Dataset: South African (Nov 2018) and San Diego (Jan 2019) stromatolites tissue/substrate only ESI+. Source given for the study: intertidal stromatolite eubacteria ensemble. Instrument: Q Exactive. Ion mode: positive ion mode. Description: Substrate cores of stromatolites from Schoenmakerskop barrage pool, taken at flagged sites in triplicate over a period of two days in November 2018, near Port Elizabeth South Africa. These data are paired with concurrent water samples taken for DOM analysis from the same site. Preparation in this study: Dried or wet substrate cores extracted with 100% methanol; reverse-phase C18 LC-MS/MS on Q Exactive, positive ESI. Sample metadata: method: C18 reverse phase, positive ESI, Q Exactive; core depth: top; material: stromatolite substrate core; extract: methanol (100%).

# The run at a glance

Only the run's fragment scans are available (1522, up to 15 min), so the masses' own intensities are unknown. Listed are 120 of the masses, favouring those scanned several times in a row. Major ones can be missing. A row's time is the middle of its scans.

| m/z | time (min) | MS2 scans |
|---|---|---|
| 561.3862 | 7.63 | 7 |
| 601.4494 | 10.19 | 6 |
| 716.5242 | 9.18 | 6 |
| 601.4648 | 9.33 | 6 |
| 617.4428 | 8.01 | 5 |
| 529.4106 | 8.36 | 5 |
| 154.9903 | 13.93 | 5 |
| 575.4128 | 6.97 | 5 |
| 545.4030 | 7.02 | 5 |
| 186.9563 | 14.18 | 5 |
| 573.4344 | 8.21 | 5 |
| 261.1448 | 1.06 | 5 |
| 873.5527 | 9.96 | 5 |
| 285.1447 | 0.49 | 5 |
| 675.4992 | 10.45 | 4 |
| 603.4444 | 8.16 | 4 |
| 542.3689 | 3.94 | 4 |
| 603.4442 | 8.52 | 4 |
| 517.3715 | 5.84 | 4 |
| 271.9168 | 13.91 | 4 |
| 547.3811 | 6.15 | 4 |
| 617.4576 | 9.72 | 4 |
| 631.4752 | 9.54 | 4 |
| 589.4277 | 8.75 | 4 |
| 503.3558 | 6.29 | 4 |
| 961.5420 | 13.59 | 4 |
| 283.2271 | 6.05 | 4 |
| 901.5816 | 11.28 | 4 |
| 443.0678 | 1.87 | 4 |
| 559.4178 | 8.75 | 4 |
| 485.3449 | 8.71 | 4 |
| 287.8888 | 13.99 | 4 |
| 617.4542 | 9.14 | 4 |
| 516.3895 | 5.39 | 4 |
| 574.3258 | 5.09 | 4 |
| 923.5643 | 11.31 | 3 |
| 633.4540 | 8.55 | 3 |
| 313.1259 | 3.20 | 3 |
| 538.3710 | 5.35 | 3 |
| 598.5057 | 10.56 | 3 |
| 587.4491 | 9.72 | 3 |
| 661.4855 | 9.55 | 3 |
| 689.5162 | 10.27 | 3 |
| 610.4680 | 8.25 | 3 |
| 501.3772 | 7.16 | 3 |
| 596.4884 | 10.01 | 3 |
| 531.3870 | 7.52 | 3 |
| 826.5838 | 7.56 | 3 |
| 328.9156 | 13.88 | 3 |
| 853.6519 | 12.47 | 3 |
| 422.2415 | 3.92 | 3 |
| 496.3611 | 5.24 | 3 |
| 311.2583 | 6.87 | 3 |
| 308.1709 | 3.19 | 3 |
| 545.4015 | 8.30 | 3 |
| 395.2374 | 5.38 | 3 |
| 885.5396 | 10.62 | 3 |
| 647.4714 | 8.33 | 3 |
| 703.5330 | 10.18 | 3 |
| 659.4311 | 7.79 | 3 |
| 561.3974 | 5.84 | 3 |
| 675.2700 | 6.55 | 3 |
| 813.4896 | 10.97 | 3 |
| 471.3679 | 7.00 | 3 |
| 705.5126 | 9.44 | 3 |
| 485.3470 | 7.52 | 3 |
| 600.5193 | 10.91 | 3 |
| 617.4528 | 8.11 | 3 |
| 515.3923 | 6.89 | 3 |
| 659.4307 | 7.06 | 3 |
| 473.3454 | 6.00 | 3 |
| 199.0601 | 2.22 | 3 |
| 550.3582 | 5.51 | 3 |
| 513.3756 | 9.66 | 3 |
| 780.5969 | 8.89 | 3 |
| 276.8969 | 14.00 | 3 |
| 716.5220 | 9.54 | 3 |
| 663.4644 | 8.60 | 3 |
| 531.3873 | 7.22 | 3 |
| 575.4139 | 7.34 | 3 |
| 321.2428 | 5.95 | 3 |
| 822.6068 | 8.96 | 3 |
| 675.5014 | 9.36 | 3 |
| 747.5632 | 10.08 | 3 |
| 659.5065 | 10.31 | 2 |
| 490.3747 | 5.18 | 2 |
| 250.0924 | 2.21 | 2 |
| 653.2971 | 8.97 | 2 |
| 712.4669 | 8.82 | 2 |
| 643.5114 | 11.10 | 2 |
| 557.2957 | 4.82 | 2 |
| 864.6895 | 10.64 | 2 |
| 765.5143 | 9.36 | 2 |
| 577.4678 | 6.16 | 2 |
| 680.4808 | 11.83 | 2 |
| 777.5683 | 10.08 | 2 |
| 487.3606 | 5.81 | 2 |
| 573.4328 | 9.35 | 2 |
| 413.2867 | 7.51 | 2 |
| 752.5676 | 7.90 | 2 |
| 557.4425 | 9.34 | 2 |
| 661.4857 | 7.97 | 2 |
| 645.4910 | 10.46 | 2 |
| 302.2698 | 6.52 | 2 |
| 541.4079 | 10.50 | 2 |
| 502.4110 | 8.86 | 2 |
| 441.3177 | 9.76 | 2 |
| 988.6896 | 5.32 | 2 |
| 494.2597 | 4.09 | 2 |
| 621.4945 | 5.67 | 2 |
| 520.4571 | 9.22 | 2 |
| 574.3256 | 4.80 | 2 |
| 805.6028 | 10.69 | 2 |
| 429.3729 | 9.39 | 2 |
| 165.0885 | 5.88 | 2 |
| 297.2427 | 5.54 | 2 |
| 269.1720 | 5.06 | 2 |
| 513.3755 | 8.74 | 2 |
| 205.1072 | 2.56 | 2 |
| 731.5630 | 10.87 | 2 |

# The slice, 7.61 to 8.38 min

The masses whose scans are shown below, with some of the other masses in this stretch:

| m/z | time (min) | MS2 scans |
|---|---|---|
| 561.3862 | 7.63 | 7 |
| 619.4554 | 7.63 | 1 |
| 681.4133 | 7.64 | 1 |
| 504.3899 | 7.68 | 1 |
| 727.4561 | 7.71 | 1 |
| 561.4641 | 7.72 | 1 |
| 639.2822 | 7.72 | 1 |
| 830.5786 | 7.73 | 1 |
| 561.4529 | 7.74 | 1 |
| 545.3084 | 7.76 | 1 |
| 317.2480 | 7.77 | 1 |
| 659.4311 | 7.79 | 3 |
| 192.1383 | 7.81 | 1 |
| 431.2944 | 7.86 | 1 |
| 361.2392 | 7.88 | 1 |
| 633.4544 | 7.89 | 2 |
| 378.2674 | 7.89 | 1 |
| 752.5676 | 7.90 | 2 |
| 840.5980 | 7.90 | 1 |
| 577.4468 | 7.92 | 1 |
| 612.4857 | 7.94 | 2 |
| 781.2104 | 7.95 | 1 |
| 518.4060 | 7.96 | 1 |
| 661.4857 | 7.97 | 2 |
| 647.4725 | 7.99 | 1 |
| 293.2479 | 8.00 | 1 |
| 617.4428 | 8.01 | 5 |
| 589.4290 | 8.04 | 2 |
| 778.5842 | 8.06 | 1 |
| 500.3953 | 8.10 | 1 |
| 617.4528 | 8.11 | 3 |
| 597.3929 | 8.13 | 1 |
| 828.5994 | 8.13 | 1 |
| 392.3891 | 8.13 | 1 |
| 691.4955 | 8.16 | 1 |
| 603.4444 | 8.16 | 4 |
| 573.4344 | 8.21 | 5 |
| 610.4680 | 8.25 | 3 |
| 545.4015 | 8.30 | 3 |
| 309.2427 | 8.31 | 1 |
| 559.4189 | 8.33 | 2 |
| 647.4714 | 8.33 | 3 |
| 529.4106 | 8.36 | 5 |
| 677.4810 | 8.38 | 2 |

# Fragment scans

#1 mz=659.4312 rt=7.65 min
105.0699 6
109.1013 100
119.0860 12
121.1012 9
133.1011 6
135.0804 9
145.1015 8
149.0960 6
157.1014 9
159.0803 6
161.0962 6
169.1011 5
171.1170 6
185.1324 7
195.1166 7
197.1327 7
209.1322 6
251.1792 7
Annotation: [M+H]+ of Fucoxanthin (C42H58O6); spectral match. CC(C=CC=C(C)C=C=C1C(C)(C)CC(OC(C)=O)CC1(C)O)=CC=CC=C(C)C=CC=C(C)C(=O)CC12OC1(C)CC(O)CC2(C)C. (Prenol lipids).
Assigned peaks: 105.0699 C8H9+ | 109.1013 C8H13+ | 119.0860 C9H11+ | 121.1012 C9H13+ | 133.1011 C10H13+ | 135.0804 C9H11O+ | 145.1015 C11H13+ | 149.0960 C10H13O+ | 157.1014 C12H13+ | 159.0803 C11H11O+ | 161.0962 C11H13O+ | 169.1011 C13H13+ | 171.1170 C13H15+ | 185.1324 C14H17+ | 195.1166 C15H15+ | 197.1327 C15H17+ | 209.1322 C16H17+ | 251.1792 C19H23+

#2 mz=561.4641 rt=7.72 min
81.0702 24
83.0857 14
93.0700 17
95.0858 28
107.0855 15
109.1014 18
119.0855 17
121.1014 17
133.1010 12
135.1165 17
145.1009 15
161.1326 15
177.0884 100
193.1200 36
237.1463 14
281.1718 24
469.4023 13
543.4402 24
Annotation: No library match. No confident formula. By mass alone: 161.1326 C12H17+, 145.1009 C11H13+, 135.1165 C10H15+, 133.1010 C10H13+, 121.1014 C9H13+, 119.0855 C9H11+, 109.1014 C8H13+, 107.0855 C8H11+, 95.0858 C7H11+, 93.0700 C7H9+, 83.0857 C6H11+, 81.0702 C6H9+.

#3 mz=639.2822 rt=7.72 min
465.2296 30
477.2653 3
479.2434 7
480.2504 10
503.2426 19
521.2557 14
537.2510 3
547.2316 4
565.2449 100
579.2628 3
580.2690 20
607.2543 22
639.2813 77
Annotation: Ion formula probably C36H39N4O7+.
Assigned peaks: 480.2504 C27H34N3O5+ | 565.2449 C33H33N4O5+ | 607.2543 C35H35N4O6+ | 639.2813 C36H39N4O7+ precursor

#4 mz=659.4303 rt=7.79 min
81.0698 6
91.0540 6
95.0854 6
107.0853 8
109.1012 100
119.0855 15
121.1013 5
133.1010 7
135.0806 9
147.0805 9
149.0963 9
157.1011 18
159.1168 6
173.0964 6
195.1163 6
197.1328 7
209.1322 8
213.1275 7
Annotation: [M+H]+ of C42H58O6. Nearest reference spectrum Fucoxanthin, CC(=O)OC1CC(C)(C)C(=C=CC(C)=CC=CC(C)=CC=CC=C(C)C=CC=C(C)C(=O)CC23OC2(C)CC(O)CC3(C)C)C(C)(O)C1; the fit is partial, so an isomer is as likely. Class: Lipids and lipid-like molecules / Prenol lipids.
Assigned peaks: 81.0698 C6H9+ | 95.0854 C7H11+ | 107.0853 C8H11+ | 109.1012 C8H13+ | 119.0855 C9H11+ | 121.1013 C9H13+ | 133.1010 C10H13+ | 135.0806 C9H11O+ | 147.0805 C10H11O+ | 149.0963 C10H13O+ | 157.1011 C12H13+ | 159.1168 C12H15+ | 173.0964 C12H13O+ | 195.1163 C15H15+ | 197.1328 C15H17+ | 209.1322 C16H17+

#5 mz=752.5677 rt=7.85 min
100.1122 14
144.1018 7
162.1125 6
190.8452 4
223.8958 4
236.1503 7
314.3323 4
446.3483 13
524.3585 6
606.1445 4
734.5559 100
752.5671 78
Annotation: Level 4: C43H77NO9 | [M+H]+.
Assigned peaks: 100.1122 C6H14N+ | 144.1018 C7H14NO2+ | 162.1125 C7H16NO3+ | 236.1503 C10H22NO5+ | 446.3483 C24H48NO6+ | 524.3585 C29H50NO7+ | 734.5559 C43H76NO8+ | 752.5671 C43H78NO9+ precursor

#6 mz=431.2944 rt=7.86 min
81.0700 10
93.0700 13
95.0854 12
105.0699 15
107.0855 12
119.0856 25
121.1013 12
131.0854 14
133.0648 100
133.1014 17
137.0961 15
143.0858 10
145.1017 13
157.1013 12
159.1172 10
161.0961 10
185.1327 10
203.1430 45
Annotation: Likely formula C30H38O2 ([M+H]+, ion C30H39O2+).
Assigned peaks: 81.0700 C6H9+ | 93.0700 C7H9+ | 95.0854 C7H11+ | 105.0699 C8H9+ | 107.0855 C8H11+ | 119.0856 C9H11+ | 121.1013 C9H13+ | 131.0854 C10H11+ | 133.0648 C9H9O+ | 133.1014 C10H13+ | 137.0961 C9H13O+ | 143.0858 C11H11+ | 145.1017 C11H13+ | 157.1013 C12H13+ | 159.1172 C12H15+ | 161.0961 C11H13O+ | 185.1327 C14H17+ | 203.1430 C14H19O+
Structure candidates for C30H38O2 [M+H]+, most likely first: CC(C=O)=CC=CC(C)=CC=CC=C(C)C=CC=C(C)C=CC1=C(C)C(=O)CCC1(C)C (in silico) (0.14) | not listed (0.86)

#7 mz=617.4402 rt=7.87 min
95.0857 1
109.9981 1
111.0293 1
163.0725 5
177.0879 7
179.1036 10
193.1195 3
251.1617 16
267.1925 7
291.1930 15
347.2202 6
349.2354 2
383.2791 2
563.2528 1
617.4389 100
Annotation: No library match. Ranked ion formulas (unconfirmed): C35H62NaO7+, score 0.18. By mass alone: 95.0857 C7H11+.

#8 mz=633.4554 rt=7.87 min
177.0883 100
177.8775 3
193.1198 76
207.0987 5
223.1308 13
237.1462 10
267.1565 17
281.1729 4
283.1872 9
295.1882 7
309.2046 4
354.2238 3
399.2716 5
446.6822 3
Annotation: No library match. Ranked ion formulas (unconfirmed): C32H66NaO10+, score 0.21.

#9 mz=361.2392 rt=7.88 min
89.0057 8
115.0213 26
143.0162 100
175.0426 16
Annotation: [M+H]+ of C19H36O4S; a weak lead is methyl 3-(3-dodecoxy-3-oxopropyl)sulfanylpropanoate, CCCCCCCCCCCCOC(=O)CCSCCC(=O)OC or something close to it.
Assigned peaks: 89.0057 C3H5OS+ | 115.0213 C5H7OS+ | 143.0162 C6H7O2S+ | 175.0426 C7H11O3S+

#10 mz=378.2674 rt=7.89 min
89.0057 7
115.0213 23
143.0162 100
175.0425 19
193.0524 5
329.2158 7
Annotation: Likely methyl 3-(3-dodecoxy-3-oxopropyl)sulfanylpropanoate, CCCCCCCCCCCCOC(=O)CCSCCC(=O)OC or a close isomer (C19H36O4S, [M+NH4]+). Class: Carboxylic acids and derivatives.
Assigned peaks: 89.0057 C3H5OS+ | 115.0213 C5H7OS+ | 143.0162 C6H7O2S+ | 175.0425 C7H11O3S+ | 193.0524 C7H13O4S+ | 329.2158 C18H33O3S+

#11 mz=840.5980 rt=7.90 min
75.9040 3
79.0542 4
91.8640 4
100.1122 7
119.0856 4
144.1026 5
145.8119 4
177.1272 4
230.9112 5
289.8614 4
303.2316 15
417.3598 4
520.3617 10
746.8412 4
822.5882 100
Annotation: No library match. No confident formula. Neutral losses: H2O to 822.5882. By mass alone: 144.1026 C7H14NO2+, 100.1122 C6H14N+.

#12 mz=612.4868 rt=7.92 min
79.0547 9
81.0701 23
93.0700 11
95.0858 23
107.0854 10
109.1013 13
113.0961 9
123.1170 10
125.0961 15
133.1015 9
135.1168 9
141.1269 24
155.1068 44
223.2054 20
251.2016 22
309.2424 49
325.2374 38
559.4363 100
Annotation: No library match. Ranked ion formulas (unconfirmed): C35H66NO7+, score 0.25. By mass alone: 155.1068 C9H15O2+, 135.1168 C10H15+, 133.1015 C10H13+, 125.0961 C8H13O+, 123.1170 C9H15+, 109.1013 C8H13+, 107.0854 C8H11+, 95.0858 C7H11+, 93.0700 C7H9+, 81.0701 C6H9+, 79.0547 C6H7+.

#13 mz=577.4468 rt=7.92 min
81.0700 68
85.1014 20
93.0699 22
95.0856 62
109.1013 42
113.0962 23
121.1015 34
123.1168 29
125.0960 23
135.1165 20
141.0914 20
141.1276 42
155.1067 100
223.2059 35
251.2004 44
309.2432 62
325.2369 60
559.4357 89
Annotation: Ion formula probably C35H61O6+.
Assigned peaks: 81.0700 C6H9+ | 85.1014 C6H13+ | 93.0699 C7H9+ | 95.0856 C7H11+ | 109.1013 C8H13+ | 113.0962 C7H13O+ | 121.1015 C9H13+ | 123.1168 C9H15+ | 125.0960 C8H13O+ | 135.1165 C10H15+ | 141.0914 C8H13O2+ | 141.1276 C9H17O+ | 155.1067 C9H15O2+ | 223.2059 C15H27O+ | 251.2004 C16H27O2+ | 309.2432 C19H33O3+ | 325.2369 C19H33O4+ | 559.4357 C35H59O5+

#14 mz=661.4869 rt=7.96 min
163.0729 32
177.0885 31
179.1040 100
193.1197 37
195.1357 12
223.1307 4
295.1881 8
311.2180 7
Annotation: Likely formula C34H70O10 ([M+Na]+, ion C34H70NaO10+). Another ion of the same compound would help confirm this.
Assigned peaks: 195.1357 C10H20NaO2+ | 311.2180 C16H32NaO4+

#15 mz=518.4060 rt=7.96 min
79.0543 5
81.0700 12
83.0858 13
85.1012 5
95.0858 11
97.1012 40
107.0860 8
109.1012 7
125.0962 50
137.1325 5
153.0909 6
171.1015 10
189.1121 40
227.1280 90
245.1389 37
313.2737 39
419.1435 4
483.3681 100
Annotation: Ion formula probably C28H56NO7+.
Assigned peaks: 79.0543 C6H7+ | 81.0700 C6H9+ | 83.0858 C6H11+ | 85.1012 C6H13+ | 95.0858 C7H11+ | 97.1012 C7H13+ | 107.0860 C8H11+ | 109.1012 C8H13+ | 125.0962 C8H13O+ | 137.1325 C10H17+ | 153.0909 C9H13O2+ | 171.1015 C9H15O3+ | 189.1121 C9H17O4+ | 227.1280 C12H19O4+ | 245.1389 C12H21O5+ | 313.2737 C19H37O3+ | 483.3681 C28H51O6+

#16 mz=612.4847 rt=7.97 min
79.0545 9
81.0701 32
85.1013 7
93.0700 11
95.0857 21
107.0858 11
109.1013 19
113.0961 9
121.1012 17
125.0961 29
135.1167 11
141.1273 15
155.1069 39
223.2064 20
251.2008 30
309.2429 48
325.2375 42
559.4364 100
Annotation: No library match. Ranked ion formulas (unconfirmed): C35H66NO7+, score 0.79. If C35H66NO7+: fragment formulas: 559.4364 C35H59O5+, 325.2375 C19H33O4+, 309.2429 C19H33O3+, 251.2008 C16H27O2+, 223.2064 C15H27O+, 155.1069 C9H15O2+, 141.1273 C9H17O+, 135.1167 C10H15+, 125.0961 C8H13O+, 121.1012 C9H13+, 113.0961 C7H13O+, 109.1013 C8H13+, 107.0858 C8H11+, 95.0857 C7H11+, 93.0700 C7H9+, 85.1013 C6H13+, 81.0701 C6H9+, 79.0545 C6H7+.

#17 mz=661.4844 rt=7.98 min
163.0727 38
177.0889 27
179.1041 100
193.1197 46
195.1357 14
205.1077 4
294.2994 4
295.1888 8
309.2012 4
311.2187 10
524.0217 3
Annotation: Ion formula probably C34H70NaO10+. Another ion of the same compound would help confirm this.
Assigned peaks: 195.1357 C10H20NaO2+ | 311.2187 C16H32NaO4+

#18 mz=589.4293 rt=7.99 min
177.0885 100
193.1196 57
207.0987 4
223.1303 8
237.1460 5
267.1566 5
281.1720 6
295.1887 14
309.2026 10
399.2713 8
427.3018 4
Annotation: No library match. No confident formula.

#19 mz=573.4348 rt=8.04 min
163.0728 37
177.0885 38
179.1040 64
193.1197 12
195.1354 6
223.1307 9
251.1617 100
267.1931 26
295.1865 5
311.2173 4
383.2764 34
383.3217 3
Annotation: Ion formula probably C30H62NaO8+. Another ion of the same compound would help confirm this.
Assigned peaks: 195.1354 C10H20NaO2+ | 267.1931 C14H28NaO3+ | 383.2764 C20H40NaO5+

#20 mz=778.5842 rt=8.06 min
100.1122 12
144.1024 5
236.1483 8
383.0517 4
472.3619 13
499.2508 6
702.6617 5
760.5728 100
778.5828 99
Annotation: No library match. No confident formula. Neutral losses: H2O to 760.5728. By mass alone: 144.1024 C7H14NO2+, 100.1122 C6H14N+.

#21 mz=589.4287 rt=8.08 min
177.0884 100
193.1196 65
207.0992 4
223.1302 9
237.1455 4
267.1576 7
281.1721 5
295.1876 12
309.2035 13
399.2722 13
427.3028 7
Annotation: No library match. No confident formula.

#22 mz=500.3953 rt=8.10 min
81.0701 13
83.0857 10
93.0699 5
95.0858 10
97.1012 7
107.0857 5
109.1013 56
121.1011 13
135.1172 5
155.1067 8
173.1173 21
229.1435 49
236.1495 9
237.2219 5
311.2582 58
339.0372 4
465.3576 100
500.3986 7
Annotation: Likely formula C28H50O6 ([M+NH4]+, ion C28H54NO6+). Class: Glycerolipids.
Assigned peaks: 81.0701 C6H9+ | 83.0857 C6H11+ | 93.0699 C7H9+ | 95.0858 C7H11+ | 97.1012 C7H13+ | 107.0857 C8H11+ | 109.1013 C8H13+ | 121.1011 C9H13+ | 135.1172 C10H15+ | 155.1067 C9H15O2+ | 173.1173 C9H17O3+ | 229.1435 C12H21O4+ | 236.1495 C10H22NO5+ | 237.2219 C16H29O+ | 311.2582 C19H35O3+ | 465.3576 C28H49O5+ | 500.3986 C28H54NO6+ precursor

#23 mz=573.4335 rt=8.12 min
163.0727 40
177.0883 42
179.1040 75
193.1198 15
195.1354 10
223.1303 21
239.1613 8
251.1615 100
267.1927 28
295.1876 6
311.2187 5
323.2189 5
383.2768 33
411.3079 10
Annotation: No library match. Ranked ion formulas (unconfirmed): C30H62NaO8+, score 0.29.

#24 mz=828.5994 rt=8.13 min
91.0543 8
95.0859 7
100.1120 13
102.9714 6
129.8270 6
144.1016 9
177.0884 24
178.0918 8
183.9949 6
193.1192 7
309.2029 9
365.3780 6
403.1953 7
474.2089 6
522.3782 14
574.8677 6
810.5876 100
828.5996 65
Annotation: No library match. No confident formula. Neutral losses: H2O to 810.5876. By mass alone: 100.1120 C6H14N+, 95.0859 C7H11+, 91.0543 C7H7+.

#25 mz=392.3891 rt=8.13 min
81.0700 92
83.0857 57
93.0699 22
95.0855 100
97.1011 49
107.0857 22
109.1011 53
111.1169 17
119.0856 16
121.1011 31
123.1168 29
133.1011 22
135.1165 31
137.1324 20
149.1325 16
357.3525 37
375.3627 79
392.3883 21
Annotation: A weak lead: FA 26:2 amide, C26H49NO, [M+H]+.
Assigned peaks: 81.0700 C6H9+ | 83.0857 C6H11+ | 93.0699 C7H9+ | 95.0855 C7H11+ | 97.1011 C7H13+ | 107.0857 C8H11+ | 109.1011 C8H13+ | 111.1169 C8H15+ | 119.0856 C9H11+ | 121.1011 C9H13+ | 123.1168 C9H15+ | 133.1011 C10H13+ | 135.1165 C10H15+ | 137.1324 C10H17+ | 149.1325 C11H17+ | 357.3525 C26H45+ | 375.3627 C26H47O+ | 392.3883 C26H50NO+ precursor

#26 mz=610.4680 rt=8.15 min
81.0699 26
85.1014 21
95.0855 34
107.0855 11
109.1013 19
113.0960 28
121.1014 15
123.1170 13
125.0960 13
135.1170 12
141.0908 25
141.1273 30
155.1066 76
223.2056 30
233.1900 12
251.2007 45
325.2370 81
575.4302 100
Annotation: Ion formula probably C35H64NO7+.
Assigned peaks: 81.0699 C6H9+ | 85.1014 C6H13+ | 95.0855 C7H11+ | 107.0855 C8H11+ | 109.1013 C8H13+ | 113.0960 C7H13O+ | 121.1014 C9H13+ | 123.1170 C9H15+ | 125.0960 C8H13O+ | 135.1170 C10H15+ | 141.0908 C8H13O2+ | 141.1273 C9H17O+ | 155.1066 C9H15O2+ | 223.2056 C15H27O+ | 233.1900 C16H25O+ | 251.2007 C16H27O2+ | 325.2370 C19H33O4+ | 575.4302 C35H59O6+

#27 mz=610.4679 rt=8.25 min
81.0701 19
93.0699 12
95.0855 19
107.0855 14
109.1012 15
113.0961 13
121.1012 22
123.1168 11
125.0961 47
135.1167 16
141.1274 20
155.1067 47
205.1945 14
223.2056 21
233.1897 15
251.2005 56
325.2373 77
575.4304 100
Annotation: Ion formula probably C35H64NO7+.
Assigned peaks: 81.0701 C6H9+ | 93.0699 C7H9+ | 95.0855 C7H11+ | 107.0855 C8H11+ | 109.1012 C8H13+ | 113.0961 C7H13O+ | 121.1012 C9H13+ | 123.1168 C9H15+ | 125.0961 C8H13O+ | 135.1167 C10H15+ | 141.1274 C9H17O+ | 155.1067 C9H15O2+ | 205.1945 C15H25+ | 223.2056 C15H27O+ | 233.1897 C16H25O+ | 251.2005 C16H27O2+ | 325.2373 C19H33O4+ | 575.4304 C35H59O6+

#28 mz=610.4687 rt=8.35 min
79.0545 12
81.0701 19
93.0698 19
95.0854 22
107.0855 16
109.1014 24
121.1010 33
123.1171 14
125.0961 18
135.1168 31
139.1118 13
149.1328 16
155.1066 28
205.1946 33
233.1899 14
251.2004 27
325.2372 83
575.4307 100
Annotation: Ion formula probably C35H64NO7+.
Assigned peaks: 79.0545 C6H7+ | 81.0701 C6H9+ | 93.0698 C7H9+ | 95.0854 C7H11+ | 107.0855 C8H11+ | 109.1014 C8H13+ | 121.1010 C9H13+ | 123.1171 C9H15+ | 125.0961 C8H13O+ | 135.1168 C10H15+ | 139.1118 C9H15O+ | 149.1328 C11H17+ | 155.1066 C9H15O2+ | 205.1946 C15H25+ | 233.1899 C16H25O+ | 251.2004 C16H27O2+ | 325.2372 C19H33O4+ | 575.4307 C35H59O6+

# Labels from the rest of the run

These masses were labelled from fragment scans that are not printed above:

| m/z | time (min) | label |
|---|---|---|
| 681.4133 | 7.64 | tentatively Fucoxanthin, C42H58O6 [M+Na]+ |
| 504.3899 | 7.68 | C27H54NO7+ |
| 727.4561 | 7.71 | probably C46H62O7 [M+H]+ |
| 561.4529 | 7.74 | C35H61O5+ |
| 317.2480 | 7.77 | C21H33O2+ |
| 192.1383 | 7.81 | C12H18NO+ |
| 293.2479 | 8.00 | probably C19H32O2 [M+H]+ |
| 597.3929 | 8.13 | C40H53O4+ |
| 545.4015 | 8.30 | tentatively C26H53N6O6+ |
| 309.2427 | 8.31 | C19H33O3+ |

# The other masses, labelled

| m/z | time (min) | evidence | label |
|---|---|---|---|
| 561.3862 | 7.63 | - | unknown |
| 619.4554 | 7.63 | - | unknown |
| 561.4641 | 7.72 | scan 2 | unknown |
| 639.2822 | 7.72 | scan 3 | tentatively C36H39N4O7+ |
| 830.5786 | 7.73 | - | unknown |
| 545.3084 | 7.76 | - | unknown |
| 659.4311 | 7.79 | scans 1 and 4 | putatively Fucoxanthin, C42H58O6 [M+H]+ |
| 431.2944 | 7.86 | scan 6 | probably C30H38O2 [M+H]+ |
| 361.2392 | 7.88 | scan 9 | tentatively methyl 3-(3-dodecoxy-3-oxopropyl)sulfanylpropanoate or an isomer, C19H36O4S [M+H]+, usually a lab contaminant |
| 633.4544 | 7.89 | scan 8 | unknown |
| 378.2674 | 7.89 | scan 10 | likely methyl 3-(3-dodecoxy-3-oxopropyl)sulfanylpropanoate or an isomer, C19H36O4S [M+NH4]+, usually a lab contaminant |
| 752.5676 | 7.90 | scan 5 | probably C43H77NO9 [M+H]+ |
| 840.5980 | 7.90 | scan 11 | unknown |
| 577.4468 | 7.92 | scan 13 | tentatively C35H61O6+ |
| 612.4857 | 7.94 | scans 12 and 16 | unknown |
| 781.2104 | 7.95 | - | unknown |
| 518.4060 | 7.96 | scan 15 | tentatively C28H56NO7+ |
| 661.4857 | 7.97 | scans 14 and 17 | probably C34H70O10 [M+Na]+ |
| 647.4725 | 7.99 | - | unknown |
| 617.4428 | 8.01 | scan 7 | unknown |
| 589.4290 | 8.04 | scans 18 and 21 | unknown |
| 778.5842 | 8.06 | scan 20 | unknown |
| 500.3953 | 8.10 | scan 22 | probably C28H50O6 [M+NH4]+ |
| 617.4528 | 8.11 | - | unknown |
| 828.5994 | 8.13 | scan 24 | unknown |
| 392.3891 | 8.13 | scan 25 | tentatively FA 26:2 amide, C26H49NO [M+H]+ |
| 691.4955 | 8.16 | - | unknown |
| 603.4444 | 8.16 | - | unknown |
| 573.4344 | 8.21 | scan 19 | tentatively C30H62NaO8+ |
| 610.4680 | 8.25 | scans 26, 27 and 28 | tentatively C35H64NO7+ |
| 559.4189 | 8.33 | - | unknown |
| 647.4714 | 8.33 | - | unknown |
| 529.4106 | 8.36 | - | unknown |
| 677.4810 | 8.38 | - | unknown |